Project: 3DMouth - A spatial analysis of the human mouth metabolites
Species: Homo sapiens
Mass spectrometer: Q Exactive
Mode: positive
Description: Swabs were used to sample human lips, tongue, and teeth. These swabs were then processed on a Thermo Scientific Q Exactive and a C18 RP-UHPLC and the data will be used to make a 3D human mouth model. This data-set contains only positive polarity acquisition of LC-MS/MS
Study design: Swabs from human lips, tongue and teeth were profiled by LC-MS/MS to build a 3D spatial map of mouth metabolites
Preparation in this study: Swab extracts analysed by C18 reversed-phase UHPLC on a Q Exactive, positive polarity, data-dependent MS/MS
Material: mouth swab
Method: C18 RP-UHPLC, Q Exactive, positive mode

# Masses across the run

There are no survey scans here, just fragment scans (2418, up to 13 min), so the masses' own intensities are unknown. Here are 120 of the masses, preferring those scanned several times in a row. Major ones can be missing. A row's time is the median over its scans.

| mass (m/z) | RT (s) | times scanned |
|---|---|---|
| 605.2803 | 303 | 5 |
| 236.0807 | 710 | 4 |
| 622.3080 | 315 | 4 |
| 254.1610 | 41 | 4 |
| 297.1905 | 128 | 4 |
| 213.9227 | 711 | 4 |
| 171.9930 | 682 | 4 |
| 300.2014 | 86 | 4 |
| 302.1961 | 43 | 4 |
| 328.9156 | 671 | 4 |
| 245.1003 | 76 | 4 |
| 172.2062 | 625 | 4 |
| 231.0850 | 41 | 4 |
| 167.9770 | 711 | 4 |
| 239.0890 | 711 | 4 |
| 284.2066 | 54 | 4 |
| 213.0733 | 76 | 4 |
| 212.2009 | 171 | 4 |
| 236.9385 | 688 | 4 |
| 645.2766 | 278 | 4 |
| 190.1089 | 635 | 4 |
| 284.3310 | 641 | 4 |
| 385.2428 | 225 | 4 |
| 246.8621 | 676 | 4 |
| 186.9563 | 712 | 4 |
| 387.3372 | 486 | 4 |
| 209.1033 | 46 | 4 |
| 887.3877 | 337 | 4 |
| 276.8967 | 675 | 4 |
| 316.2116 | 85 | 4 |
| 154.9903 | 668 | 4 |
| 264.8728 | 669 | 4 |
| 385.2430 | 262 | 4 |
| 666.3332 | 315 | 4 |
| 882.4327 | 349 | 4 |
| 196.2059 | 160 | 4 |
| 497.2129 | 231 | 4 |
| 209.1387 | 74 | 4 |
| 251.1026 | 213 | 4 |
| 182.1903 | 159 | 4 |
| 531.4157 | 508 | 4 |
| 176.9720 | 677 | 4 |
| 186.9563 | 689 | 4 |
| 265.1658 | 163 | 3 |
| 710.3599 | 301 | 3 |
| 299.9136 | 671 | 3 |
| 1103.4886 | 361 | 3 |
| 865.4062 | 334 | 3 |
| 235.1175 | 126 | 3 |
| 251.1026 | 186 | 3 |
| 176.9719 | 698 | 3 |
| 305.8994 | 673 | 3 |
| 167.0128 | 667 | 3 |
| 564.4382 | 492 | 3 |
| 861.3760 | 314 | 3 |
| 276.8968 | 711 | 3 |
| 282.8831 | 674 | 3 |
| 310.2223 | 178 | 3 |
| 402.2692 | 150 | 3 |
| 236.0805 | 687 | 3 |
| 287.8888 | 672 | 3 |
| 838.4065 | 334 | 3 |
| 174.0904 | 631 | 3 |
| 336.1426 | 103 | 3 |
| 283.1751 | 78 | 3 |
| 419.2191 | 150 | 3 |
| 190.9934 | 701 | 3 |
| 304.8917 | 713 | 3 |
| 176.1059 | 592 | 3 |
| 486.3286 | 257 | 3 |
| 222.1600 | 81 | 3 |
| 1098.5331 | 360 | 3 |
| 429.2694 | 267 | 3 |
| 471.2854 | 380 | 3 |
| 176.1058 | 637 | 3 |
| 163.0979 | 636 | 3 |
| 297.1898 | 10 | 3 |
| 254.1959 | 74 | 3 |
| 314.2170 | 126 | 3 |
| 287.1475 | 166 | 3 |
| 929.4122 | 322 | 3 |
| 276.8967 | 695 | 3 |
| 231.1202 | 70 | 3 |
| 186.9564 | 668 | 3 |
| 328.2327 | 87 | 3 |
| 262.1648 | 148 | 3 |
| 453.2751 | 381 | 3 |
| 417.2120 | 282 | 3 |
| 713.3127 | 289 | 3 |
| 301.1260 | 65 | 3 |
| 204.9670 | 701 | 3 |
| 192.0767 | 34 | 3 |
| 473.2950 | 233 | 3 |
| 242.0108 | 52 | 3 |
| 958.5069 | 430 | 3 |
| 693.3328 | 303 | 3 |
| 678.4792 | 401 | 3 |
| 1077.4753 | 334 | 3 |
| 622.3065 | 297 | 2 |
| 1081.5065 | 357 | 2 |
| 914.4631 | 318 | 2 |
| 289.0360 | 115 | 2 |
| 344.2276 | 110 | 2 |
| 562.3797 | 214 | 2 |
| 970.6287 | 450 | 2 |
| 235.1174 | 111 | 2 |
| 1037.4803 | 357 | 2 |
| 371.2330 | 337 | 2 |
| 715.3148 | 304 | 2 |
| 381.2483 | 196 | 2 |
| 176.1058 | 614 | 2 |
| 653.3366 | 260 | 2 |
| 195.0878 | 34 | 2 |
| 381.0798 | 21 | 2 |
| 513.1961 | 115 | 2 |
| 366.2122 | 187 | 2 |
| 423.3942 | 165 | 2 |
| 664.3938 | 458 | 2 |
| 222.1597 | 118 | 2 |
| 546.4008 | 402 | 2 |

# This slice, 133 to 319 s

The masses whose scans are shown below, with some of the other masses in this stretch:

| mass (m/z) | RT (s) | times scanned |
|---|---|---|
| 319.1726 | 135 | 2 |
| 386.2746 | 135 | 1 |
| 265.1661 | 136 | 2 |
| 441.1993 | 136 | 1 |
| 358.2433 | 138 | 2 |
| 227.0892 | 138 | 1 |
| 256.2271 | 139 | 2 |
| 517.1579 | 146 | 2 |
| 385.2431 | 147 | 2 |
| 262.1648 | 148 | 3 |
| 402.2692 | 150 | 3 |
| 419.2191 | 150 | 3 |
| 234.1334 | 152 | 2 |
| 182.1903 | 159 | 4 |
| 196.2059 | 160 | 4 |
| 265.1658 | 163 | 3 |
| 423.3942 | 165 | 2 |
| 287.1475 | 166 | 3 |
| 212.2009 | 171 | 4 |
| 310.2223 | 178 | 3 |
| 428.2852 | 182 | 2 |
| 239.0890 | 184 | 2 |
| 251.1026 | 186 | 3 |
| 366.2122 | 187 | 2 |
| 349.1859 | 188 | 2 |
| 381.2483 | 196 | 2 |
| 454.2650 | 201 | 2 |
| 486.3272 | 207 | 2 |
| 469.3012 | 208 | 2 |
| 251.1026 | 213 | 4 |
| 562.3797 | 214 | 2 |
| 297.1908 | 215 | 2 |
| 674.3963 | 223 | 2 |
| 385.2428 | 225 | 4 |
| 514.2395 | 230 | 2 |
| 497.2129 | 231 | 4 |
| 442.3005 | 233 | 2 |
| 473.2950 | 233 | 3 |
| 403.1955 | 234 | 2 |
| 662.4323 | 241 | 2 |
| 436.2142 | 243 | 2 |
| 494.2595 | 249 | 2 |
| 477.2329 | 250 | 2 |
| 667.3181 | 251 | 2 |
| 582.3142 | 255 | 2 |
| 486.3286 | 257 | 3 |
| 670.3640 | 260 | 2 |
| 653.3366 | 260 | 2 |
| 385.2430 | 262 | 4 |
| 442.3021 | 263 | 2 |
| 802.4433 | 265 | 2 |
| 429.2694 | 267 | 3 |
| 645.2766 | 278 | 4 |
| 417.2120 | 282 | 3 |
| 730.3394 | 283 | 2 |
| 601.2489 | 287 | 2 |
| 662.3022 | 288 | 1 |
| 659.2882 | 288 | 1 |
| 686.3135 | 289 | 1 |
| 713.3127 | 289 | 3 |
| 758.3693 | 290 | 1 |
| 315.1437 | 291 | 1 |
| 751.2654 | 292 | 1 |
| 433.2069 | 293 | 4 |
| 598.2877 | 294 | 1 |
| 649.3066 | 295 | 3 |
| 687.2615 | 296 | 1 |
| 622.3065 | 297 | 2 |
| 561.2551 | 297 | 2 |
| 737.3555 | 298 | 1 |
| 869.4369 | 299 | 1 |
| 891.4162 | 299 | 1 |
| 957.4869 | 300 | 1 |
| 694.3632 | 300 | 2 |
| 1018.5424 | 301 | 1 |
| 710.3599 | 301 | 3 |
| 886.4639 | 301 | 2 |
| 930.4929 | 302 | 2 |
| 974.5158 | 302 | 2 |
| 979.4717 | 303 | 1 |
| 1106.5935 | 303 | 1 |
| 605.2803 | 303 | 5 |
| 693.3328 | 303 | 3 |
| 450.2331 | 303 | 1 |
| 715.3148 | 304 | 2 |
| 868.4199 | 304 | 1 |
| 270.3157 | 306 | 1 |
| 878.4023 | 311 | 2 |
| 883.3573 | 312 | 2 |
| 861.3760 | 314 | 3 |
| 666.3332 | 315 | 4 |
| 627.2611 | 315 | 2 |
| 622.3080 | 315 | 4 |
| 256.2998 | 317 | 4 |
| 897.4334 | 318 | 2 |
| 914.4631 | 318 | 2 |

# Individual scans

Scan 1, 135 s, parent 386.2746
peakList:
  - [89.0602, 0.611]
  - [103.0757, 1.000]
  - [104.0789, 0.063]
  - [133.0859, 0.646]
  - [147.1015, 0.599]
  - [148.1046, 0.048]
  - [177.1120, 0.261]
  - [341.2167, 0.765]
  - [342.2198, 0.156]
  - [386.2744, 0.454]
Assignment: Tentative composition C17H40NO8+. Estimated probability 0.59.
Peaks:
89.0602: C4H9O2+
103.0757: C5H11O2+
147.1015: C7H15O3+
177.1120: C8H17O4+
341.2167: C15H33O8+
386.2744: C17H40NO8+ precursor

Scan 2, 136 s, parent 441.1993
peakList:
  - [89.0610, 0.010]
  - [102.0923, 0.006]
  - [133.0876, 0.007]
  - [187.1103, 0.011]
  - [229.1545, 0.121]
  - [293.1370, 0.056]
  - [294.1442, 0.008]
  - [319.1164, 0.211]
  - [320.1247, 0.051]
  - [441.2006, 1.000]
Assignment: Ion C23H26N6NaO2+, likely [M+Na]+ of C23H26N6O2; structure open. Estimated probability 0.80. Likely class: Benzene and substituted derivatives. This ion alone may not settle the call.

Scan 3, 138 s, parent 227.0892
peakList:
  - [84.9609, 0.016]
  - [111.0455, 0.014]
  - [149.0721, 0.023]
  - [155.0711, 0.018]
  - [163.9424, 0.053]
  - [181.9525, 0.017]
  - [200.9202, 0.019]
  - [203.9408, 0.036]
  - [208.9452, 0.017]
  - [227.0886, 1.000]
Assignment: Likely inorganic or metal-containing ion. A better scan would help confirm this. Estimated probability 0.78.

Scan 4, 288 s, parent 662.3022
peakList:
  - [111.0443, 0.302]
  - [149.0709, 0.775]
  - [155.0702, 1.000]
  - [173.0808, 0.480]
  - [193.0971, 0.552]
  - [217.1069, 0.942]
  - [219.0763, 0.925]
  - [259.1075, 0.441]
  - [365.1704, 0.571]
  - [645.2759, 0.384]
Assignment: Tentative composition C31H44N5O11+. Estimated probability 0.63.
Peaks:
111.0443: C6H7O2+
149.0709: C8H9N2O+
193.0971: C10H13N2O2+
219.0763: C11H11N2O3+
259.1075: C14H15N2O3+
645.2759: C31H41N4O11+

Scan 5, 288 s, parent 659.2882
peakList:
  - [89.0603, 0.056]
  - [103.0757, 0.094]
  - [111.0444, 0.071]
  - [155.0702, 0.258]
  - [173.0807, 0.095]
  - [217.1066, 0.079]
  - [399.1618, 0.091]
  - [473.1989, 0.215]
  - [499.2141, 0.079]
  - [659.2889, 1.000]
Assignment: Tentative composition C29H48NaO15+. Estimated probability 0.51.
Peaks:
89.0603: C4H9O2+
103.0757: C5H11O2+
111.0444: C6H7O2+
659.2889: C29H48NaO15+ precursor

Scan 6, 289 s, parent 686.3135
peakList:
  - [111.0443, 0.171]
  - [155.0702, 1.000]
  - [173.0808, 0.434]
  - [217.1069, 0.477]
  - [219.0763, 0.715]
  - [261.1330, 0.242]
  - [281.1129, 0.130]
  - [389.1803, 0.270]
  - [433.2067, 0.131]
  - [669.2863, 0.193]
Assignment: Formula candidates: C36H48NO12+ 0.12. Neutral losses: NH3 to 669.2863.

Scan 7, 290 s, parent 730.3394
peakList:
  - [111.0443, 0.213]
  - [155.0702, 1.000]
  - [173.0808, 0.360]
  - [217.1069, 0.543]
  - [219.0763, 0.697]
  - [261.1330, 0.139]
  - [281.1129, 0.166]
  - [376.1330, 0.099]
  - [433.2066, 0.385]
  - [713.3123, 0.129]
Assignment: Formula candidates: C38H52NO13+ 0.09. Neutral losses: NH3 to 713.3123.

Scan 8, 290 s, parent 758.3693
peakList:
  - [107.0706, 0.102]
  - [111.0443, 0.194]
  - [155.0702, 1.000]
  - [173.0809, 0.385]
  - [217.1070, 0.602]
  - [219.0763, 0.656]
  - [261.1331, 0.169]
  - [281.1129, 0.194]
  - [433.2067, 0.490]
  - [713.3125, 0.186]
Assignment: Neutral losses: C2H7N to 713.3125.

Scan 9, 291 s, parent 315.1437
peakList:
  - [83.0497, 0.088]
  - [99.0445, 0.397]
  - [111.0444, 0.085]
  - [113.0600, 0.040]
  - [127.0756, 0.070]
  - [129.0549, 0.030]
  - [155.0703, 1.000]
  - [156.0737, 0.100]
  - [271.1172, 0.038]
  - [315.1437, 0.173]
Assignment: Formula candidates: C15H23O7+ 0.58. The first would be C15H22O7 as [M+H]+. If C15H23O7+: fragment formulas: 127.0756 C7H11O2+, 113.0600 C6H9O2+, 111.0444 C6H7O2+, 99.0445 C5H7O2+, 83.0497 C5H7O+.

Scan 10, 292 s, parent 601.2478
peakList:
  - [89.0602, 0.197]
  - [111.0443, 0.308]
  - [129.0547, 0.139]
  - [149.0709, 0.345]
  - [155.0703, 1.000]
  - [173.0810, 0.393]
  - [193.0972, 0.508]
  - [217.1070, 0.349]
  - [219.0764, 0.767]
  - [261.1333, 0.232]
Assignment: Small ions: 89.0602 C4H9O2+. Often a marker: 89.0602 (polyethylene glycol unit); isomers are possible.

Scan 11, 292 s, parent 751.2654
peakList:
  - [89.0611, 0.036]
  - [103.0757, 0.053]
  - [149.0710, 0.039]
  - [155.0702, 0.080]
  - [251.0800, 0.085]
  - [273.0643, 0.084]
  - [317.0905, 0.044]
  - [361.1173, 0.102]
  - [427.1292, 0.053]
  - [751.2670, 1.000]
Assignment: Small ions: 89.0611 C4H9O2+. Often a marker: 89.0611 (polyethylene glycol unit); isomers are possible.

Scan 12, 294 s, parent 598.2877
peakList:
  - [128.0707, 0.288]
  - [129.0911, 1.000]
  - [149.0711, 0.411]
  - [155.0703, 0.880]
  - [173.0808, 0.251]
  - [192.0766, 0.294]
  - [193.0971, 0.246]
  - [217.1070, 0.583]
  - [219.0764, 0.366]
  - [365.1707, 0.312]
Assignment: Unknown.

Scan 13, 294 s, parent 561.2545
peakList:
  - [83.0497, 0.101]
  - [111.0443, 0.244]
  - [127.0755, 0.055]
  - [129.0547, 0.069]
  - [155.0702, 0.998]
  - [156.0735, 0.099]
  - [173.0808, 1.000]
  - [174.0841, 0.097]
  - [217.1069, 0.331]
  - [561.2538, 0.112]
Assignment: Tentative composition C26H41O13+. This ion alone may not settle the call. Estimated probability 0.60.
Peaks:
83.0497: C5H7O+
111.0443: C6H7O2+
127.0755: C7H11O2+
129.0547: C6H9O3+
217.1069: C10H17O5+
561.2538: C26H41O13+ precursor

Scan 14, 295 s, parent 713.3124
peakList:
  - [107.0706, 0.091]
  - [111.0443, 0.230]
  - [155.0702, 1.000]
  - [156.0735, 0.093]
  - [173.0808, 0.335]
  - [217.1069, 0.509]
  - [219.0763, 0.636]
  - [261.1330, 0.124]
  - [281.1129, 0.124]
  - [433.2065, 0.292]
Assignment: Unassigned.

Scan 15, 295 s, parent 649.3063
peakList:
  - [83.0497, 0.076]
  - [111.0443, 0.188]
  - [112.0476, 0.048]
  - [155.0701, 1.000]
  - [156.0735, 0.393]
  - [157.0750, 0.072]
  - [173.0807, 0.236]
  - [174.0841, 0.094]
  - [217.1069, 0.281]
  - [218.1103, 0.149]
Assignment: Tentative composition C30H49O15+. Estimated probability 0.66.
Chance of each structure for C30H48O15 [M+H]+:
O=C1CCCCC(=O)OCCOCCOC(=O)CCCCC(=O)OCCOCCOC(=O)CCCCC(=O)OCCOCCO1 (in silico) (22%)
not listed (78%)
Peaks:
83.0497: C5H7O+
111.0443: C6H7O2+
217.1069: C10H17O5+

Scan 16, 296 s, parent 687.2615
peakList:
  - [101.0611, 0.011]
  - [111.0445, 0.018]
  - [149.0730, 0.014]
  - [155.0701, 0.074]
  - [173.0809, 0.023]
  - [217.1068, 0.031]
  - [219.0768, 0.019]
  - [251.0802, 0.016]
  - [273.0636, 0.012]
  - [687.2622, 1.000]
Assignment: Ion C30H48KO15+, likely [M+K]+ of C30H48O15; structure open. Estimated probability 0.84. Likely class: Carboxylic acids and derivatives. This ion alone may not settle the call.
Peaks:
101.0611: C5H9O2+
111.0445: C6H7O2+
149.0730: C8H14K+
217.1068: C10H17O5+
219.0768: C11H16KO2+
273.0636: C11H13O8+
687.2622: C30H48KO15+ precursor

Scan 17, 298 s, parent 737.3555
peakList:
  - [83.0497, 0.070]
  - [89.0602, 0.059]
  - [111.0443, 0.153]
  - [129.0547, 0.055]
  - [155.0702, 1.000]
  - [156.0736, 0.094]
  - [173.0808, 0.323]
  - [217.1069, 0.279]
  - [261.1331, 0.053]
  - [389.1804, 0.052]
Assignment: Tentative composition C34H57O17+. This ion alone may not settle the call. Estimated probability 0.71.
Peaks:
83.0497: C5H7O+
89.0602: C4H9O2+
111.0443: C6H7O2+
129.0547: C6H9O3+
217.1069: C10H17O5+
261.1331: C12H21O6+

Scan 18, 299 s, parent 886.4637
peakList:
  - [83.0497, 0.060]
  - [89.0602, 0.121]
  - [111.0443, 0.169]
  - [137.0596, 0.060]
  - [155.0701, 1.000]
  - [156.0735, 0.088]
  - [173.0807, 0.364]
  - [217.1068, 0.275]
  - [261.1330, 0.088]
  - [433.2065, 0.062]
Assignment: Tentative composition C40H72NO20+. Estimated probability 0.84.
Peaks:
83.0497: C5H7O+
89.0602: C4H9O2+
111.0443: C6H7O2+
137.0596: C8H9O2+
217.1068: C10H17O5+
261.1330: C12H21O6+

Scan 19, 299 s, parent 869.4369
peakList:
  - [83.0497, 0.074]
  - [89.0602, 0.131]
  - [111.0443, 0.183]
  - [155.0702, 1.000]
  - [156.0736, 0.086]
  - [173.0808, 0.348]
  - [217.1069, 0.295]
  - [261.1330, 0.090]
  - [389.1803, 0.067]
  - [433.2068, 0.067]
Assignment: Tentative composition C40H69O20+. This ion alone may not settle the call. Estimated probability 0.78.
Peaks:
83.0497: C5H7O+
89.0602: C4H9O2+
111.0443: C6H7O2+
217.1069: C10H17O5+
261.1330: C12H21O6+

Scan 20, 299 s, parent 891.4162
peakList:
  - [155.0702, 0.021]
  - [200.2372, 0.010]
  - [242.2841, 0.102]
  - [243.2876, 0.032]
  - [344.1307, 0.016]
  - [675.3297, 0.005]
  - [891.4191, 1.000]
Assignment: Tentative composition C40H68NaO20+. This ion alone may not settle the call.

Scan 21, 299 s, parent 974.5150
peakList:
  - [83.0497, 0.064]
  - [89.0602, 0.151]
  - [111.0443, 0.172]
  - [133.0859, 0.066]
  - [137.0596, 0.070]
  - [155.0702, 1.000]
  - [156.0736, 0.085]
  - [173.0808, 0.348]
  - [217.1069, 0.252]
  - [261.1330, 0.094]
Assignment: Tentative composition C44H80NO22+. Estimated probability 0.85.
Peaks:
83.0497: C5H7O+
89.0602: C4H9O2+
111.0443: C6H7O2+
137.0596: C8H9O2+
217.1069: C10H17O5+
261.1330: C12H21O6+

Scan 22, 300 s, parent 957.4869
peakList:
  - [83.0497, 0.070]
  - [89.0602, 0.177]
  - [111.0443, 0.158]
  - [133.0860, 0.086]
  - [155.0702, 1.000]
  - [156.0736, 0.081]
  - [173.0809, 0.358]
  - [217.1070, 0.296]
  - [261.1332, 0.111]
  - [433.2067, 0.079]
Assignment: Tentative composition C44H77O22+. This ion alone may not settle the call. Estimated probability 0.79.
Peaks:
83.0497: C5H7O+
89.0602: C4H9O2+
111.0443: C6H7O2+
217.1070: C10H17O5+
261.1332: C12H21O6+

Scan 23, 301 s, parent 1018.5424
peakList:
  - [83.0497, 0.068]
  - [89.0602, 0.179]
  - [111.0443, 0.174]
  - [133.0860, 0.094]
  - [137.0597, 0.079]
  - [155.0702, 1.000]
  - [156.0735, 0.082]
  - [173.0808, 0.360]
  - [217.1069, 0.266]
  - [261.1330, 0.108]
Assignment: Tentative composition C46H84NO23+. Estimated probability 0.58.
Peaks:
83.0497: C5H7O+
89.0602: C4H9O2+
111.0443: C6H7O2+
137.0597: C8H9O2+
217.1069: C10H17O5+
261.1330: C12H21O6+

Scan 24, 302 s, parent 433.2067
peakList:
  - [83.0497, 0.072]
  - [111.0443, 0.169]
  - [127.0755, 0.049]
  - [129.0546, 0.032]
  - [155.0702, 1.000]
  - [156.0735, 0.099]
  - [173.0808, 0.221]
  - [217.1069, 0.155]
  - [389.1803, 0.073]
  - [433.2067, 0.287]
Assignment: Tentatively 1,4,7,14,17,20-hexaoxacyclohexacosane-8,13,21,26-tetrone, O=C1CCCCC(=O)OCCOCCOC(=O)CCCCC(=O)OCCOCCO1 (C20H32O10, [M+H]+). Estimated probability 0.67. Likely class: Carboxylic acids and derivatives.
Chance of each structure for C20H32O10 [M+H]+:
1,4,7,14,17,20-hexaoxacyclohexacosane-8,13,21,26-tetrone, O=C1CCCCC(=O)OCCOCCOC(=O)CCCCC(=O)OCCOCCO1 (67%)
not listed (33%)
Peaks:
83.0497: C5H7O+
111.0443: C6H7O2+
127.0755: C7H11O2+
217.1069: C10H17O5+
389.1803: C18H29O9+
433.2067: C20H33O10+ precursor

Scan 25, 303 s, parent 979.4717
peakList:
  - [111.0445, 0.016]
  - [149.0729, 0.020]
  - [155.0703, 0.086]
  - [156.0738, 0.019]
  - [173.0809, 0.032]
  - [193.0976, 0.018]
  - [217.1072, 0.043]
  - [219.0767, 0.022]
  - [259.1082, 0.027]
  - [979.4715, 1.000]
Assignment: Tentative composition C44H76NaO22+. This ion alone may not settle the call. Estimated probability 0.83.
Peaks:
111.0445: C6H7O2+
979.4715: C44H76NaO22+ precursor

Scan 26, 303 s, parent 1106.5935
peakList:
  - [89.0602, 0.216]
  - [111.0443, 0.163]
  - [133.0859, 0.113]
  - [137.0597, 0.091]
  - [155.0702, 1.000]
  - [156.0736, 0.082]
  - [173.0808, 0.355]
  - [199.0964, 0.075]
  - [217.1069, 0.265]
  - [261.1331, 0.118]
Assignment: Ion C50H92NO25+, likely [M+NH4]+ of C50H88O25; structure open. Estimated probability 0.77.
Peaks:
89.0602: C4H9O2+
111.0443: C6H7O2+
137.0597: C8H9O2+
199.0964: C10H15O4+
217.1069: C10H17O5+
261.1331: C12H21O6+

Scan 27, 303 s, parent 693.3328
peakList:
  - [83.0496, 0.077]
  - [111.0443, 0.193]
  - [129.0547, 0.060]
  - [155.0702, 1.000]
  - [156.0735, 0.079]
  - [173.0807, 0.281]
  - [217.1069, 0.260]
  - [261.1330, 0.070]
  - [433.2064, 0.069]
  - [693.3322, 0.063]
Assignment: Ion C32H53O16+, likely [M+H]+ of C32H52O16; structure open. Estimated probability 0.77.
Peaks:
83.0496: C5H7O+
111.0443: C6H7O2+
129.0547: C6H9O3+
217.1069: C10H17O5+
261.1330: C12H21O6+
433.2064: C20H33O10+
693.3322: C32H53O16+ precursor

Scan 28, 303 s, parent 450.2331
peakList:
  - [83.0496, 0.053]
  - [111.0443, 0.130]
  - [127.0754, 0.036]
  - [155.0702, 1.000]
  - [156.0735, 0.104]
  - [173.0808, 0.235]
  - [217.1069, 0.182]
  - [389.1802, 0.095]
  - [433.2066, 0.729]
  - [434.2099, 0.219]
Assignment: Likely 1,4,7,14,17,20-hexaoxacyclohexacosane-8,13,21,26-tetrone, O=C1CCCCC(=O)OCCOCCOC(=O)CCCCC(=O)OCCOCCO1 (C20H32O10, [M+NH4]+). Estimated probability 0.74. Likely class: Carboxylic acids and derivatives.
Chance of each structure for C20H32O10 [M+NH4]+:
1,4,7,14,17,20-hexaoxacyclohexacosane-8,13,21,26-tetrone, O=C1CCCCC(=O)OCCOCCOC(=O)CCCCC(=O)OCCOCCO1 (74%)
not listed (26%)
Peaks:
83.0496: C5H7O+
111.0443: C6H7O2+
217.1069: C10H17O5+
389.1802: C18H29O9+
433.2066: C20H33O10+

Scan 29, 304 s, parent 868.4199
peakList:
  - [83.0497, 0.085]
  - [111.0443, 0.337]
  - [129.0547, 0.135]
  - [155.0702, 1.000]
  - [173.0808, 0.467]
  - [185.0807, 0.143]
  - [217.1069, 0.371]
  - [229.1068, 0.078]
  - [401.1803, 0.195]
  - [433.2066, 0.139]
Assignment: Tentative composition C39H66NO20+. Estimated probability 0.85.
Peaks:
83.0497: C5H7O+
111.0443: C6H7O2+
129.0547: C6H9O3+
185.0807: C9H13O4+
217.1069: C10H17O5+
229.1068: C11H17O5+

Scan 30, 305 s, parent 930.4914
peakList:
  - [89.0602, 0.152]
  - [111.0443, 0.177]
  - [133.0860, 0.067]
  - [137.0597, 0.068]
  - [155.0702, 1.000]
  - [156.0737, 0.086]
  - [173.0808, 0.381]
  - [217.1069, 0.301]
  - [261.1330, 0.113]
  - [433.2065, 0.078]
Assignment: Tentative composition C42H76NO21+. Estimated probability 0.58.
Peaks:
89.0602: C4H9O2+
111.0443: C6H7O2+
137.0597: C8H9O2+
217.1069: C10H17O5+
261.1330: C12H21O6+

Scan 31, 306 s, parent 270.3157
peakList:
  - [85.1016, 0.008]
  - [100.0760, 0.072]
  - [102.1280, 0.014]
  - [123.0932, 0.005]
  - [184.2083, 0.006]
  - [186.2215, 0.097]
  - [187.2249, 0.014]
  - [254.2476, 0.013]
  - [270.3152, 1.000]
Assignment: Tentative composition C18H40N+. Estimated probability 0.75.
Peaks:
85.1016: C6H13+
102.1280: C6H16N+
184.2083: C12H26N+
186.2215: C12H28N+
270.3152: C18H40N+ precursor

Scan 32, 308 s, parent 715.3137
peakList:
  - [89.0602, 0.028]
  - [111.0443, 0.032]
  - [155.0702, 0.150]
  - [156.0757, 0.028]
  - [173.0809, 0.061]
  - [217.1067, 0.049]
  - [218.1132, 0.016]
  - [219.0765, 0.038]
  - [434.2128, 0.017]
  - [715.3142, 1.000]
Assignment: Comes out with scan 27, and the two masses fit one molecule, C32H52O16, as [M+H]+ there and [M+Na]+ here. So this ion is probably C32H52NaO16+.
Peaks:
89.0602: C4H9O2+
111.0443: C6H7O2+
715.3142: C32H52NaO16+ precursor

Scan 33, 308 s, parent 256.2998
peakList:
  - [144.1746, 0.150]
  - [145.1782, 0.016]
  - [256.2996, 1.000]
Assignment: The ion is C17H38N+. Estimated probability 1.00. Likely class: Organonitrogen compounds.
Peaks:
144.1746: C9H22N+
256.2996: C17H38N+ precursor

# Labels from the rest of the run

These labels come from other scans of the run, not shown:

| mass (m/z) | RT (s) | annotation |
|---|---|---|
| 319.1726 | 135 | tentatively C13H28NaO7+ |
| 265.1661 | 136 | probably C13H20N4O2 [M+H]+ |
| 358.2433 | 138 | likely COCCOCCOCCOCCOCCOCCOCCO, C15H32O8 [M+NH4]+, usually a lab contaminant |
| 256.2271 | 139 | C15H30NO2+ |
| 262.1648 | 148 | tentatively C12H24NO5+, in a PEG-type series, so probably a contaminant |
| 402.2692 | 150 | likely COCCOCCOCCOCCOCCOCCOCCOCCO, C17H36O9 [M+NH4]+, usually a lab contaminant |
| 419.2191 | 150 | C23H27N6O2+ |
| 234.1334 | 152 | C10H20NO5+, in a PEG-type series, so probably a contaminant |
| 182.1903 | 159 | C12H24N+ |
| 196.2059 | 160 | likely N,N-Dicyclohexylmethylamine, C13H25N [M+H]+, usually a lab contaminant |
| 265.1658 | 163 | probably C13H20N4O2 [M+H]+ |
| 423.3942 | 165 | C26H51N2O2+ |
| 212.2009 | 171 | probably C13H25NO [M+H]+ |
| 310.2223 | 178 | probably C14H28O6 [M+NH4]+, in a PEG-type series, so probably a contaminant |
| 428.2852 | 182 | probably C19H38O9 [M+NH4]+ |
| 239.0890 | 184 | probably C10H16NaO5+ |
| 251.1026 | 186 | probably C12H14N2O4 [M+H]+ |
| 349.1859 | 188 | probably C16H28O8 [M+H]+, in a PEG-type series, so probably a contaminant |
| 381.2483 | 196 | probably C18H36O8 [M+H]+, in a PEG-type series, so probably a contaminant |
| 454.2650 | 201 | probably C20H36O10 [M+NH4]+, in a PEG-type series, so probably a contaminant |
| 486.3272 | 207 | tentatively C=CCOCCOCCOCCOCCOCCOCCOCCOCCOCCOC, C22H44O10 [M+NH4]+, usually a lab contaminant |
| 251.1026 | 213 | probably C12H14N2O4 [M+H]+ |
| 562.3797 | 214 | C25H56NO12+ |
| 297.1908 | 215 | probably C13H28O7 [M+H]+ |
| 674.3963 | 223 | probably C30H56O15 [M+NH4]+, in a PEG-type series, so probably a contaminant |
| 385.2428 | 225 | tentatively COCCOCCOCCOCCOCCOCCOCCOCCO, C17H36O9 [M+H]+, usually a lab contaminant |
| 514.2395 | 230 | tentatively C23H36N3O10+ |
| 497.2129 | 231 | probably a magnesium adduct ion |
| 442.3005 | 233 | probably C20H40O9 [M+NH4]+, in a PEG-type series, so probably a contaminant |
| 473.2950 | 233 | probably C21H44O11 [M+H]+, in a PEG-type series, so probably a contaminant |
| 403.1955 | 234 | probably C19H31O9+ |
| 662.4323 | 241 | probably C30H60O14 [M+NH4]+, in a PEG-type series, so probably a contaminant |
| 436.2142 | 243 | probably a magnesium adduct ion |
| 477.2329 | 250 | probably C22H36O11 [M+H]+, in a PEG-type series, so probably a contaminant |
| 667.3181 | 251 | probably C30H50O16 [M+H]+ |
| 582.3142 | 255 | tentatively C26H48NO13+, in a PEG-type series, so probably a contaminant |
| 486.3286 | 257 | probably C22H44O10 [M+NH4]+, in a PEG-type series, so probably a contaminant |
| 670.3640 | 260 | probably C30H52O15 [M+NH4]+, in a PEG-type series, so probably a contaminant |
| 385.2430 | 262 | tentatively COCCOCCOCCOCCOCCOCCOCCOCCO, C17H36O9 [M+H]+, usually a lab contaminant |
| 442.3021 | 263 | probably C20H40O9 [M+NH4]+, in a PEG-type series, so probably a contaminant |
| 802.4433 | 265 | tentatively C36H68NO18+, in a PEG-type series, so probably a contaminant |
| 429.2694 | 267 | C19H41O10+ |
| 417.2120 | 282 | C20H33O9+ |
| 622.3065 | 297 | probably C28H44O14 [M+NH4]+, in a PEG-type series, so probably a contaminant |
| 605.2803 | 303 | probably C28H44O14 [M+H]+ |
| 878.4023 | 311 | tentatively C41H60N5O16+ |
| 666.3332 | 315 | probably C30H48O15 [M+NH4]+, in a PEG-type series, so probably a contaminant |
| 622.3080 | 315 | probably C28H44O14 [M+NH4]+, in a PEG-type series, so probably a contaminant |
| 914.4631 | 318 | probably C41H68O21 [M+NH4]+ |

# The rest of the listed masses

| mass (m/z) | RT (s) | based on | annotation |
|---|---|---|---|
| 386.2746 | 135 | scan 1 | tentatively C17H40NO8+, in a PEG-type series, so probably a contaminant |
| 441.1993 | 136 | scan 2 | probably C23H26N6O2 [M+Na]+ |
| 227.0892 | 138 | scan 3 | probably an inorganic or metal-containing ion |
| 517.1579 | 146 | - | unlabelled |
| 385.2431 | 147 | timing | probably [M+H]+ of the molecule that gives 402.2692 (likely COCCOCCOCCOCCOCCOCCOCCOCCO), usually a lab contaminant |
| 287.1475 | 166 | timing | probably [M+Na]+ of the molecule that gives 265.1658 (C13H20N4O2) |
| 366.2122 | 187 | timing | probably [M+NH4]+ of the molecule that gives 349.1859 (C16H28O8), in a PEG-type series, so probably a contaminant |
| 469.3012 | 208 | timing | probably [M+H]+ of the molecule that gives 486.3272 (tentatively C=CCOCCOCCOCCOCCOCCOCCOCCOCCOCCOC), usually a lab contaminant |
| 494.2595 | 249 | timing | probably [M+NH4]+ of the molecule that gives 477.2329 (C22H36O11), in a PEG-type series, so probably a contaminant |
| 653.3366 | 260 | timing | probably [M+H]+ of the molecule that gives 670.3640 (C30H52O15), in a PEG-type series, so probably a contaminant |
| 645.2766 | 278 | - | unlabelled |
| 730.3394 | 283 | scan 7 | unlabelled |
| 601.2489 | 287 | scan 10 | unlabelled |
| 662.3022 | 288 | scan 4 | tentatively C31H44N5O11+ |
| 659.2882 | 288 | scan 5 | tentatively C29H48NaO15+ |
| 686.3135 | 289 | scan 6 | unlabelled |
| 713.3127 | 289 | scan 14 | unlabelled |
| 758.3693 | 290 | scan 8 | unlabelled |
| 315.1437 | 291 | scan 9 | unlabelled |
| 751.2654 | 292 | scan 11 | unlabelled |
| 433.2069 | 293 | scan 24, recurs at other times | tentatively 1,4,7,14,17,20-hexaoxacyclohexacosane-8,13,21,26-tetrone, C20H32O10 [M+H]+, usually a lab contaminant (perhaps background, or a peak's tail) |
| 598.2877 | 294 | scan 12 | unlabelled |
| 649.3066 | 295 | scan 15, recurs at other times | tentatively C30H49O15+ (perhaps background, or a peak's tail) |
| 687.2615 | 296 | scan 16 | probably C30H48O15 [M+K]+ |
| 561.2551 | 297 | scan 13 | tentatively C26H41O13+ |
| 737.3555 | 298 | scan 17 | tentatively C34H57O17+, in a PEG-type series, so probably a contaminant |
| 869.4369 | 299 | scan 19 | tentatively C40H69O20+, in a PEG-type series, so probably a contaminant |
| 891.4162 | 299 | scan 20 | tentatively C40H68NaO20+ |
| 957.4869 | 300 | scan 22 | tentatively C44H77O22+, in a PEG-type series, so probably a contaminant |
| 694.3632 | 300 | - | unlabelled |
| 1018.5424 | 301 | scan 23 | tentatively C46H84NO23+, in a PEG-type series, so probably a contaminant |
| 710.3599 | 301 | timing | probably [M+NH4]+ of the molecule that gives 693.3328 (C32H52O16), in a PEG-type series, so probably a contaminant |
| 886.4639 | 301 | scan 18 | tentatively C40H72NO20+, in a PEG-type series, so probably a contaminant |
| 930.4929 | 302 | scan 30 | tentatively C42H76NO21+, in a PEG-type series, so probably a contaminant |
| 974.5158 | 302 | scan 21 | tentatively C44H80NO22+, in a PEG-type series, so probably a contaminant |
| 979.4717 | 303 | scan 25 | tentatively C44H76NaO22+ |
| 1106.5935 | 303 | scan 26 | probably C50H88O25 [M+NH4]+, in a PEG-type series, so probably a contaminant |
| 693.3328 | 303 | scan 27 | probably C32H52O16 [M+H]+, in a PEG-type series, so probably a contaminant |
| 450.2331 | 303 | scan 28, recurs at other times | likely 1,4,7,14,17,20-hexaoxacyclohexacosane-8,13,21,26-tetrone, C20H32O10 [M+NH4]+, usually a lab contaminant (perhaps background, or a peak's tail) |
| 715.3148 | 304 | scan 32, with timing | probably [M+Na]+ of the molecule that gives 693.3328 (C32H52O16), in a PEG-type series, so probably a contaminant |
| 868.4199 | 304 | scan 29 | tentatively C39H66NO20+ |
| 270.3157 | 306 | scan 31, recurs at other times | tentatively C18H40N+ (perhaps background, or a peak's tail) |
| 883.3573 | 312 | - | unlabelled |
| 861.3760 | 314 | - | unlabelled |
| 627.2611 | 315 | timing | probably [M+Na]+ of the molecule that gives 622.3080 (C28H44O14), in a PEG-type series, so probably a contaminant |
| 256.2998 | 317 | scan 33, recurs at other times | C17H38N+ (perhaps background, or a peak's tail) |
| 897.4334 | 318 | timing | probably [M+H]+ of the molecule that gives 914.4631 (C41H68O21) |

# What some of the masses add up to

- At 150 s, 2 masses probably come from one molecule, likely COCCOCCOCCOCCOCCOCCOCCOCCO (C17H36O9), usually a lab contaminant: 402.2692 [M+NH4]+ and 385.2431 [M+H]+.
- At 163 s, 2 masses probably come from one molecule, C13H20N4O2: 265.1658 [M+H]+ and 287.1475 [M+Na]+.
- At 188 s, 2 masses probably come from one molecule, C16H28O8, in a PEG-type series, so probably a contaminant: 349.1859 [M+H]+ and 366.2122 [M+NH4]+.
- At 207 s, 2 masses probably come from one molecule, tentatively C=CCOCCOCCOCCOCCOCCOCCOCCOCCOCCOC (C22H44O10), usually a lab contaminant: 486.3272 [M+NH4]+ and 469.3012 [M+H]+.
- At 250 s, 2 masses probably come from one molecule, C22H36O11, in a PEG-type series, so probably a contaminant: 477.2329 [M+H]+ and 494.2595 [M+NH4]+.
- At 260 s, 2 masses probably come from one molecule, C30H52O15, in a PEG-type series, so probably a contaminant: 670.3640 [M+NH4]+ and 653.3366 [M+H]+.
- At 303 s, 3 masses probably come from one molecule, C32H52O16, in a PEG-type series, so probably a contaminant: 693.3328 [M+H]+, 715.3148 [M+Na]+ and 710.3599 [M+NH4]+.
- At 315 s, 2 masses probably come from one molecule, C28H44O14, in a PEG-type series, so probably a contaminant: 622.3080 [M+NH4]+ and 627.2611 [M+Na]+.
- At 318 s, 2 masses probably come from one molecule, C41H68O21: 914.4631 [M+NH4]+ and 897.4334 [M+H]+.